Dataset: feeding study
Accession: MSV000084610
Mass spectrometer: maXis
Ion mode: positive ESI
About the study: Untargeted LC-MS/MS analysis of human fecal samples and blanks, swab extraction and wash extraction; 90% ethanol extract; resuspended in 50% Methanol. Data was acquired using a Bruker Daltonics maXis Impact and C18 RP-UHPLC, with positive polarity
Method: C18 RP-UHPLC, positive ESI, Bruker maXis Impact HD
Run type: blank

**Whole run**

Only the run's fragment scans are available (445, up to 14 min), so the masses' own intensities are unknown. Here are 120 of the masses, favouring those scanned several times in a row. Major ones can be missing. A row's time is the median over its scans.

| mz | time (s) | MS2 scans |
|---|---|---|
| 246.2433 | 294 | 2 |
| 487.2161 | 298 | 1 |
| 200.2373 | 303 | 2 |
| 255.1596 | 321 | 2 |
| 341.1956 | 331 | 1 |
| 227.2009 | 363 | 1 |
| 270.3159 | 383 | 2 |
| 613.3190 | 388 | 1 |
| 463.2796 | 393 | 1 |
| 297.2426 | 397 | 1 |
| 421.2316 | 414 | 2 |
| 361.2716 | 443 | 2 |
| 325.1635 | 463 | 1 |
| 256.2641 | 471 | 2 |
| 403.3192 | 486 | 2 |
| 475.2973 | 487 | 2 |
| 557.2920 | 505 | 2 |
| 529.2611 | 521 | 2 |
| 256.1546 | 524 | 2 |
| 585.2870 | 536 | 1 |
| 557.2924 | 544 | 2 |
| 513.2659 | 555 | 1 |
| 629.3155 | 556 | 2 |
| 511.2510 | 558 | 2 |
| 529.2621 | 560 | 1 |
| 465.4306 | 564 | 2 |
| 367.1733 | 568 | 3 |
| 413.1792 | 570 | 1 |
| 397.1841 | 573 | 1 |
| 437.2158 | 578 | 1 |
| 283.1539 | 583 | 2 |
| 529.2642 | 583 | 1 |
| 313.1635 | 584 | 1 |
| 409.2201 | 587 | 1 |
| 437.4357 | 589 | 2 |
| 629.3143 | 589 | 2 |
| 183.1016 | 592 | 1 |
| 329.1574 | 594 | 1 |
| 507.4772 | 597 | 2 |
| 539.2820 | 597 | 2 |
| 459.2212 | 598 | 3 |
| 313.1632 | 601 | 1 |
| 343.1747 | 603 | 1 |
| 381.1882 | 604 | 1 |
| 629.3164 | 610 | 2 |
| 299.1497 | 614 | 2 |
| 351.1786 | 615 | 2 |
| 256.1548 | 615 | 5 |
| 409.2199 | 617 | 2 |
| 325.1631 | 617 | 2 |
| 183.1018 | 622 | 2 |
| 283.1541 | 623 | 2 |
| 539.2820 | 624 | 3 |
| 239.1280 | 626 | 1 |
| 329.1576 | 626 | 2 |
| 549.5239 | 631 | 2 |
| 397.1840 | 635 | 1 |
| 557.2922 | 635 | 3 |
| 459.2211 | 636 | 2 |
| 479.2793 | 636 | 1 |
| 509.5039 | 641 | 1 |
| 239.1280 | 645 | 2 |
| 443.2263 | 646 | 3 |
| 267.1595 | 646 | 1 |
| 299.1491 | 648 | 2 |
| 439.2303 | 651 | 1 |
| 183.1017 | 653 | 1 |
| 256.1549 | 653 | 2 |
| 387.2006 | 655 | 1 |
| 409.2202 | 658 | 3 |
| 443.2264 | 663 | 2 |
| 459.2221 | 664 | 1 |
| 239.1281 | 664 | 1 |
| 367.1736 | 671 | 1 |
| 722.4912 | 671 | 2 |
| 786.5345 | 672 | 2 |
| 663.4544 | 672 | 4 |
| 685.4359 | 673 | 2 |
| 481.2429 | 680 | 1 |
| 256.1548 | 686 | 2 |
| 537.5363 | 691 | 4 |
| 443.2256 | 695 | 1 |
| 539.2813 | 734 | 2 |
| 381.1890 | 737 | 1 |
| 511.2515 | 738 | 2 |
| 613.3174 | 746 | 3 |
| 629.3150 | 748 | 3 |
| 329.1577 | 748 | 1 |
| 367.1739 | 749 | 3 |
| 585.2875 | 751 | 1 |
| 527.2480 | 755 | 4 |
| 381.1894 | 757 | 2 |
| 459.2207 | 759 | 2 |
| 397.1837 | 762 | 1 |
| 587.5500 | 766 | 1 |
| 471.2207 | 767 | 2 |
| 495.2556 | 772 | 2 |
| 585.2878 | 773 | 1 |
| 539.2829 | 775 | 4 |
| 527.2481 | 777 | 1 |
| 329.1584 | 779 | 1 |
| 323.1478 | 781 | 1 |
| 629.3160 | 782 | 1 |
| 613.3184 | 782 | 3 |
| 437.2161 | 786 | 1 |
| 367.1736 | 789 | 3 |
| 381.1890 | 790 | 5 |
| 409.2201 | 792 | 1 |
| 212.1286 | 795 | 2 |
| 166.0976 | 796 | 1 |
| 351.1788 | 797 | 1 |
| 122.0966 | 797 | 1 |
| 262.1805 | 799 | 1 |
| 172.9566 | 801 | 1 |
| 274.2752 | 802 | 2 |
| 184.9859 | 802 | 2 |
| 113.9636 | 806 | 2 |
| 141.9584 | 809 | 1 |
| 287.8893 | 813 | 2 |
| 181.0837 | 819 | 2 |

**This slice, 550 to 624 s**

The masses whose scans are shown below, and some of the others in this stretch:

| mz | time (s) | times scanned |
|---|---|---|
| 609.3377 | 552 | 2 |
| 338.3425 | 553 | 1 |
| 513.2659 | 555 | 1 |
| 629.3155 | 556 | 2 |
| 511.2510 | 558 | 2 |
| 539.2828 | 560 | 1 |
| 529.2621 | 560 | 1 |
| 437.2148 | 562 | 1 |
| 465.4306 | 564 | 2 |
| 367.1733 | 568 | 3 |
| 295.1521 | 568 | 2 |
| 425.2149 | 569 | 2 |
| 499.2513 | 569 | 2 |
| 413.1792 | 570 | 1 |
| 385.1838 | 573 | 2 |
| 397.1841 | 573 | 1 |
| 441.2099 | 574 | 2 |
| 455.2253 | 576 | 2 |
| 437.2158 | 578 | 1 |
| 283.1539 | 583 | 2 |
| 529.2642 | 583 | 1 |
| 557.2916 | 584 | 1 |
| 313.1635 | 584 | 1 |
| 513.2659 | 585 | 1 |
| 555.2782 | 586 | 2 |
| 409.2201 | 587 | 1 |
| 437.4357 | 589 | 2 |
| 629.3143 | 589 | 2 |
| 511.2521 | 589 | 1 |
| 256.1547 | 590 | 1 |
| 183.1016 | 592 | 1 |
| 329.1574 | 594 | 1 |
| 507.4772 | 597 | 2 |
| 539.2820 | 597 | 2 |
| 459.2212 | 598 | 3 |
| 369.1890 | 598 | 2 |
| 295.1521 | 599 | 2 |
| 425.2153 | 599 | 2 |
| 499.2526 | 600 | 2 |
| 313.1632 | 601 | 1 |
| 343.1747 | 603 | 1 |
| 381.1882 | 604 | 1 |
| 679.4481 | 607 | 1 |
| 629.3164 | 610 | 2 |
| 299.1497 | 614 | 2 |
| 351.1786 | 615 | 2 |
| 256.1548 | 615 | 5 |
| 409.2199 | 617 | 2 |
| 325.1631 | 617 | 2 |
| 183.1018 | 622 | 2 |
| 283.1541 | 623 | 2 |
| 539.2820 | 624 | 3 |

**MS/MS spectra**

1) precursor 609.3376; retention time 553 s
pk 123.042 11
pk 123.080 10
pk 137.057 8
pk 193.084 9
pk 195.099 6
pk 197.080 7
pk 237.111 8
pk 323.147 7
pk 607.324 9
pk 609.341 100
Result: Ranked ion formulas (unconfirmed): C34H50NaO8+, score 0.11. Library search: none.

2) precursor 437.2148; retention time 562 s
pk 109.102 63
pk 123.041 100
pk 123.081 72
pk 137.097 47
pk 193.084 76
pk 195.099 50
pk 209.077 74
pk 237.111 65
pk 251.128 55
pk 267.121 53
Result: Fragments with one fitting formula: 109.102 C8H13+. Ranked ion formulas (unconfirmed): C21H34NaO8+, score 0.12. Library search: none.

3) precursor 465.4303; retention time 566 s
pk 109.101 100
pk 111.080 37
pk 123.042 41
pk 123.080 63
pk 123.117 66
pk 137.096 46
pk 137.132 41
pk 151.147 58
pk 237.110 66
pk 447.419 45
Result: Tentative composition C30H57O3+.
Peak assignments: 109.101 = C8H13+; 111.080 = C7H11O+; 137.132 = C10H17+; 151.147 = C11H19+; 447.419 = C30H55O2+ loss of H2O

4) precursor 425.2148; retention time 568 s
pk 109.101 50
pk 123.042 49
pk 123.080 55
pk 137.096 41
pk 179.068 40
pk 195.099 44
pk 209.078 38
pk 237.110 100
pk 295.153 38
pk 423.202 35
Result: C20H34NaO8+; most likely C20H34O8 as [M+Na]+. No structure assigned. A better scan would help confirm this.
Peak assignments: 109.101 = C8H13+

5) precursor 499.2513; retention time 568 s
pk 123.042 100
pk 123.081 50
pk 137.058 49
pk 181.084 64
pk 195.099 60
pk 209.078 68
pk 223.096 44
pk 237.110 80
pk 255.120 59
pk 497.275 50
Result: Ranked ion formulas (unconfirmed): C23H40NaO10+, score 0.11. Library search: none.

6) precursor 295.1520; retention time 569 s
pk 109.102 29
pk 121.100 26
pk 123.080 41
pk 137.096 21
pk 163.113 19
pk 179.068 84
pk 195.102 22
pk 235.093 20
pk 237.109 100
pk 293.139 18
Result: Tentative composition C16H23O5+. The call may need more than this one scan.

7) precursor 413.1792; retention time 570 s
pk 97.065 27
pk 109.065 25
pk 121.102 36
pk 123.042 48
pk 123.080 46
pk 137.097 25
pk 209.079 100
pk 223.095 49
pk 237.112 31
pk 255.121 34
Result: Tentative composition C18H30NaO9+. A better scan would help confirm this.
Peak assignments: 97.065 = C6H9O+; 109.065 = C7H9O+

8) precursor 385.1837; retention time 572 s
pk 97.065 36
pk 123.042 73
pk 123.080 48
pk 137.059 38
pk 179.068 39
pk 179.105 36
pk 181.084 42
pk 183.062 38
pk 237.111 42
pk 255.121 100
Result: Ranked ion formulas (unconfirmed): C17H30NaO8+, score 0.14. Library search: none.

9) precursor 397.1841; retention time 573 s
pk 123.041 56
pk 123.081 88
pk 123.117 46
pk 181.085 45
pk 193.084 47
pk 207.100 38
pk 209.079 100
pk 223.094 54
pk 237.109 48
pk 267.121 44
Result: C18H30NaO8+; most likely C18H30O8 as [M+Na]+. No structure assigned. A better scan would help confirm this.
Peak assignments: 223.094 = C10H16NaO4+

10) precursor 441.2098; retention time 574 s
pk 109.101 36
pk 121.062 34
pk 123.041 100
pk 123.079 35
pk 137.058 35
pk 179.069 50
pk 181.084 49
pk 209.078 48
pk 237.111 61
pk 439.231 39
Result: C20H34NaO9+; most likely C20H34O9 as [M+Na]+. No structure assigned. A better scan would help confirm this.
Peak assignments: 109.101 = C8H13+

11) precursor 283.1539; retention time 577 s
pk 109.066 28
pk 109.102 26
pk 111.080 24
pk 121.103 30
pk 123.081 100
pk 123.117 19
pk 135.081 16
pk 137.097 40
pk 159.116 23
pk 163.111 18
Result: [M+H]+ of C15H22O5, probably artemisinin, CC1CCC2C(C)C(=O)OC3OC4(C)CCC1C32OO4.
Peak assignments: 109.066 = C7H9O+; 109.102 = C8H13+; 111.080 = C7H11O+; 135.081 = C9H11O+; 159.116 = C12H15+; 163.111 = C11H15O+
Structure candidates for C15H22O5 [M+H]+, most likely first: 0.71 artemisinin, CC1CCC2C(C)C(=O)OC3OC4(C)CCC1C32OO4; 0.05 CC1CCC2CC(=O)OC3(C)OC4(C)CCC1C23OO4; 0.04 CC1CCC23OOC(C)(O2)C2OC3(C1)C(C)C(=O)C2C; 0.03 CC1COC2OC3(C)CCC4C(C)C(=O)CC1C24OO3; 0.17 something else

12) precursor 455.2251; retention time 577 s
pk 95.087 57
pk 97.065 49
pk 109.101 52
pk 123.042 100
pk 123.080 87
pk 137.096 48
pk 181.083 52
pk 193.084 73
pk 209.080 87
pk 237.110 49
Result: C21H36NaO9+; most likely C21H36O9 as [M+Na]+. No structure assigned.
Peak assignments: 95.087 = C7H11+; 97.065 = C6H9O+; 109.101 = C8H13+

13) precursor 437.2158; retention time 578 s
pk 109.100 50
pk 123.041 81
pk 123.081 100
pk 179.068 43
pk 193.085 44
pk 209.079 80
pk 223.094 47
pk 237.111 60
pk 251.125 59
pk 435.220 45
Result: Tentative composition C21H34NaO8+. Another ion of the same compound would help confirm this.
Peak assignments: 223.094 = C10H16NaO4+

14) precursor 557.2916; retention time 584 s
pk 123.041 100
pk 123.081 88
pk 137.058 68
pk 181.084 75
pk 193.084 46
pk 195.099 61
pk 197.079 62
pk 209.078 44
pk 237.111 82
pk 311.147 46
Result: Ranked ion formulas (unconfirmed): C26H46NaO11+, score 0.11. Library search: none.

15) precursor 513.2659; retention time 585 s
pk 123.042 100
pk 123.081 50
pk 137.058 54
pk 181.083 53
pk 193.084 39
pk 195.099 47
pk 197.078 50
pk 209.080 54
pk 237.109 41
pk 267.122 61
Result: Ranked ion formulas (unconfirmed): C24H42NaO10+, score 0.11. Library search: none.

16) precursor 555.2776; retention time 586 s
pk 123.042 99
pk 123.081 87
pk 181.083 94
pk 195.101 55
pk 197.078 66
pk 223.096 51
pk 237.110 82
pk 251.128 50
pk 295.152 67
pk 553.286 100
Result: Formula: undetermined. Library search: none.

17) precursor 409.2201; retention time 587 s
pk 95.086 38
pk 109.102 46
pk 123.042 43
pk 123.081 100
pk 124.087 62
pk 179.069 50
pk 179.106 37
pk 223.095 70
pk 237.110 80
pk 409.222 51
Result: Tentative composition C20H34NaO7+. The call may need more than this one scan.
Peak assignments: 95.086 = C7H11+; 109.102 = C8H13+; 409.222 = C20H34NaO7+ (precursor)

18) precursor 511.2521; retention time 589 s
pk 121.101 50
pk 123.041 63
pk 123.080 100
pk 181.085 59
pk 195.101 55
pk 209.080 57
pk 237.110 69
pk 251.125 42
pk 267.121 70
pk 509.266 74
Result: Formula: undetermined. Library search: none.

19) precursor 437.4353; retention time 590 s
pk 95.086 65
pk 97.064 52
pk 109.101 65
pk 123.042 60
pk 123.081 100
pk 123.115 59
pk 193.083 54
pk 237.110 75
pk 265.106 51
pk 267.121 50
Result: Fragments with one fitting formula: 95.086 C7H11+. Formula: undetermined. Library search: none.

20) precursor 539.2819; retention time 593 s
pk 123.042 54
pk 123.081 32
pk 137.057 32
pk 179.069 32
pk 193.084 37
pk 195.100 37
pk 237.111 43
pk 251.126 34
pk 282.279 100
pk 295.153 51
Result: Formula: undetermined. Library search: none.

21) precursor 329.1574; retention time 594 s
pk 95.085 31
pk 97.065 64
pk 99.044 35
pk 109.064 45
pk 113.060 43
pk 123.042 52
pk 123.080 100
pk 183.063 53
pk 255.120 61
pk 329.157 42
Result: Formula: undetermined. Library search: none.

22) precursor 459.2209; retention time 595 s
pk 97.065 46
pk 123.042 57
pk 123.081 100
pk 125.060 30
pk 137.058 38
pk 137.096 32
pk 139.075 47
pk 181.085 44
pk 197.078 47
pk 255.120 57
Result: Formula: undetermined. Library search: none.

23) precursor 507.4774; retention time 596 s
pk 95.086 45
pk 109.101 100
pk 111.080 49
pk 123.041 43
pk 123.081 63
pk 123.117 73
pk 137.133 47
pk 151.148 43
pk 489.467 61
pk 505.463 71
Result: Ion C33H63O3+; neutral C33H62O3, RDBE 3; structure open.
Peak assignments: 95.086 = C7H11+; 109.101 = C8H13+; 111.080 = C7H11O+; 137.133 = C10H17+; 151.148 = C11H19+; 489.467 = C33H61O2+ loss of H2O

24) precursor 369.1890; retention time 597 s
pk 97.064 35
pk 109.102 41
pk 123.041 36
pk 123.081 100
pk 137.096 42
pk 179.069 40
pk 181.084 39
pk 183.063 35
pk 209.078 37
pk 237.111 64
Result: C17H30NaO7+; most likely C17H30O7 as [M+Na]+. No structure assigned. A better scan would help confirm this.
Peak assignments: 97.064 = C6H9O+; 109.102 = C8H13+

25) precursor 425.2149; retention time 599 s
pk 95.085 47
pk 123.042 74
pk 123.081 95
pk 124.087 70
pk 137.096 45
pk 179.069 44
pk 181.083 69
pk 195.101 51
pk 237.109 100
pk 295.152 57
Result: C20H34NaO8+; most likely C20H34O8 as [M+Na]+. No structure assigned. A better scan would help confirm this.
Peak assignments: 95.085 = C7H11+

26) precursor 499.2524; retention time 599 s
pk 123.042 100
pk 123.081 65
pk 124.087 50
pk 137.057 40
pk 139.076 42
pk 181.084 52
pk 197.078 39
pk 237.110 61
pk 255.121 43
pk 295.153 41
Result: Tentative composition C23H40NaO10+.
Peak assignments: 139.076 = C8H11O2+

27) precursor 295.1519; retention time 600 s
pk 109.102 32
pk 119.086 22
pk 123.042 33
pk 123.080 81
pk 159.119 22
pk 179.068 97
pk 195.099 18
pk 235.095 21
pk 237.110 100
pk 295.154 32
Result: Tentative composition C14H24NaO5+. A better scan would help confirm this.
Peak assignments: 109.102 = C8H13+; 119.086 = C9H11+; 159.119 = C12H15+; 235.095 = C11H16NaO4+ loss of C3H8O

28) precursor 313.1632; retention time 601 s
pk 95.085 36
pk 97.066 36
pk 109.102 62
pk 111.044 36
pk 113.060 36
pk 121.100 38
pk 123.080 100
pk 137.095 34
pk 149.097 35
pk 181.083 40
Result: Tentative composition C14H26NaO6+. Another ion of the same compound would help confirm this.
Peak assignments: 95.085 = C7H11+; 97.066 = C6H9O+; 109.102 = C8H13+; 111.044 = C6H7O2+; 113.060 = C6H9O2+; 149.097 = C10H13O+

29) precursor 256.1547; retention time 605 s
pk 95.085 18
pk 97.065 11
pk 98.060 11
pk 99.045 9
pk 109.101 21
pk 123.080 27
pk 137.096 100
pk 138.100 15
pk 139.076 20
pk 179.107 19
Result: Composition C13H22NO4+; not identified further.
Peak assignments: 95.085 = C7H11+; 97.065 = C6H9O+; 98.060 = C5H8NO+; 99.045 = C5H7O2+; 109.101 = C8H13+; 139.076 = C8H11O2+

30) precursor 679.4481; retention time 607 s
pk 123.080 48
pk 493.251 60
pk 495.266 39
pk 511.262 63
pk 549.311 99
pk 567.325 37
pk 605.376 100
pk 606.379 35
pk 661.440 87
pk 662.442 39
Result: Mass differences fit H2O to 661.440. Ranked ion formulas (unconfirmed): C37H63N2O9+, score 0.08. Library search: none.

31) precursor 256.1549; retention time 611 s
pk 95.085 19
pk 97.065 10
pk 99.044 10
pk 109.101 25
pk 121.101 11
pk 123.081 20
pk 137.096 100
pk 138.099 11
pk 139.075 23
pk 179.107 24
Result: Composition C13H22NO4+; not identified further.
Peak assignments: 95.085 = C7H11+; 97.065 = C6H9O+; 99.044 = C5H7O2+; 109.101 = C8H13+; 139.075 = C8H11O2+

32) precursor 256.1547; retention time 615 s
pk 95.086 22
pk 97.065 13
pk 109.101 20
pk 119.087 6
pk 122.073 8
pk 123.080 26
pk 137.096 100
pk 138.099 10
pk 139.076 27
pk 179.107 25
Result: Composition C13H22NO4+; not identified further.
Peak assignments: 95.086 = C7H11+; 97.065 = C6H9O+; 109.101 = C8H13+; 119.087 = C9H11+; 139.076 = C8H11O2+

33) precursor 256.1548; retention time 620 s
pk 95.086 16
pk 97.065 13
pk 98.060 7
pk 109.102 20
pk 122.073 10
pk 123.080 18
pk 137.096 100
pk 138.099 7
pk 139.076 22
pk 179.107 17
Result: Composition C13H22NO4+; not identified further.
Peak assignments: 95.086 = C7H11+; 97.065 = C6H9O+; 98.060 = C5H8NO+; 109.102 = C8H13+; 139.076 = C8H11O2+

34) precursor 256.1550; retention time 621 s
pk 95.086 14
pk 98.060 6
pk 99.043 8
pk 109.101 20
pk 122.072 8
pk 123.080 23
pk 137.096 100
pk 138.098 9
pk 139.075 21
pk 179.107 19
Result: Composition C13H22NO4+; not identified further.
Peak assignments: 95.086 = C7H11+; 98.060 = C5H8NO+; 99.043 = C5H7O2+; 109.101 = C8H13+; 139.075 = C8H11O2+

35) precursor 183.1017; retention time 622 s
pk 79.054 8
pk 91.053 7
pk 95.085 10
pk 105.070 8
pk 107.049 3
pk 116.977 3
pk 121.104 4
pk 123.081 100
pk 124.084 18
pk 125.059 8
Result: Composition C10H15O3+; not identified further.
Peak assignments: 79.054 = C6H7+; 91.053 = C7H7+ loss of C3H8O3; 95.085 = C7H11+ loss of C3H4O3; 105.070 = C8H9+ loss of C2H6O3; 125.059 = C7H9O2+ loss of C3H6O

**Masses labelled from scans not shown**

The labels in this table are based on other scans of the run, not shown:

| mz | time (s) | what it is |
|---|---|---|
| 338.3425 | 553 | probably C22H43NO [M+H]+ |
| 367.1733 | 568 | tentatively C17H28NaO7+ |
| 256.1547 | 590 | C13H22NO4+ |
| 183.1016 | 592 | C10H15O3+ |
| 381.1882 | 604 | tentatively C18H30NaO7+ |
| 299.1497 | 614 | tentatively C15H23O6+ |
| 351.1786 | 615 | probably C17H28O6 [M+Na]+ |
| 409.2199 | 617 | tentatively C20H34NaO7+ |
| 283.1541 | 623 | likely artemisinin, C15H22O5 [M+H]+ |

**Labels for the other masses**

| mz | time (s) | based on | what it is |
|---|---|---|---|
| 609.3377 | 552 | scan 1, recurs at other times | unknown (perhaps background, or a peak's tail) |
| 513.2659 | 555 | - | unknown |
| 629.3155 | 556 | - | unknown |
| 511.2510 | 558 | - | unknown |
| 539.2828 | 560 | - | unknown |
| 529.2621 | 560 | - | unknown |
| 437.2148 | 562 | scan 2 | unknown |
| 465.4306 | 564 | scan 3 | tentatively C30H57O3+ |
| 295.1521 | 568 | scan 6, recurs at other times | tentatively C16H23O5+ (perhaps background, or a peak's tail) |
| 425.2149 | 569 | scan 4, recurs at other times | probably C20H34O8 [M+Na]+ (perhaps background, or a peak's tail) |
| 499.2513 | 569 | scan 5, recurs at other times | unknown (perhaps background, or a peak's tail) |
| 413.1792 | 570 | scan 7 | tentatively C18H30NaO9+ |
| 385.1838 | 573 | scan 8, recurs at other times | unknown (perhaps background, or a peak's tail) |
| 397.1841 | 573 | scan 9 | probably C18H30O8 [M+Na]+ |
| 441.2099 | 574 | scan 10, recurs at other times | probably C20H34O9 [M+Na]+ (perhaps background, or a peak's tail) |
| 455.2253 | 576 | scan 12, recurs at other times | probably C21H36O9 [M+Na]+ (perhaps background, or a peak's tail) |
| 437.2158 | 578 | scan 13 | tentatively C21H34NaO8+ |
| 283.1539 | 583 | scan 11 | likely artemisinin, C15H22O5 [M+H]+ |
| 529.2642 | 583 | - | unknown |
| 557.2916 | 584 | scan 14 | unknown |
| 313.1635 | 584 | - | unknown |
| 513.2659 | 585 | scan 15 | unknown |
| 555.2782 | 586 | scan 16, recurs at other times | unknown (perhaps background, or a peak's tail) |
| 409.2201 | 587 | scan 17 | tentatively C20H34NaO7+ |
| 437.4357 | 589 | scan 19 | unknown |
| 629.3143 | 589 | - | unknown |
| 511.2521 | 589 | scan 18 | unknown |
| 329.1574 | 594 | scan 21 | unknown |
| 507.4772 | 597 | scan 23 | C33H63O3+ |
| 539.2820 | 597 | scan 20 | unknown |
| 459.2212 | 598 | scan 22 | unknown |
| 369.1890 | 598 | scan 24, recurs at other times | probably C17H30O7 [M+Na]+ (perhaps background, or a peak's tail) |
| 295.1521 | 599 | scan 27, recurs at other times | tentatively C14H24NaO5+ (perhaps background, or a peak's tail) |
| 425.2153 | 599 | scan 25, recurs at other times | probably C20H34O8 [M+Na]+ (perhaps background, or a peak's tail) |
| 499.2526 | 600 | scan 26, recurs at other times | tentatively C23H40NaO10+ (perhaps background, or a peak's tail) |
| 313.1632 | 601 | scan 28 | tentatively C14H26NaO6+ |
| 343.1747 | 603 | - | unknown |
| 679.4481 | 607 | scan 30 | unknown |
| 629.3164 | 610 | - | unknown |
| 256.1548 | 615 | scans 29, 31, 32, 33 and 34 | C13H22NO4+ |
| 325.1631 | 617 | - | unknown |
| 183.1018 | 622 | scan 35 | C10H15O3+ |
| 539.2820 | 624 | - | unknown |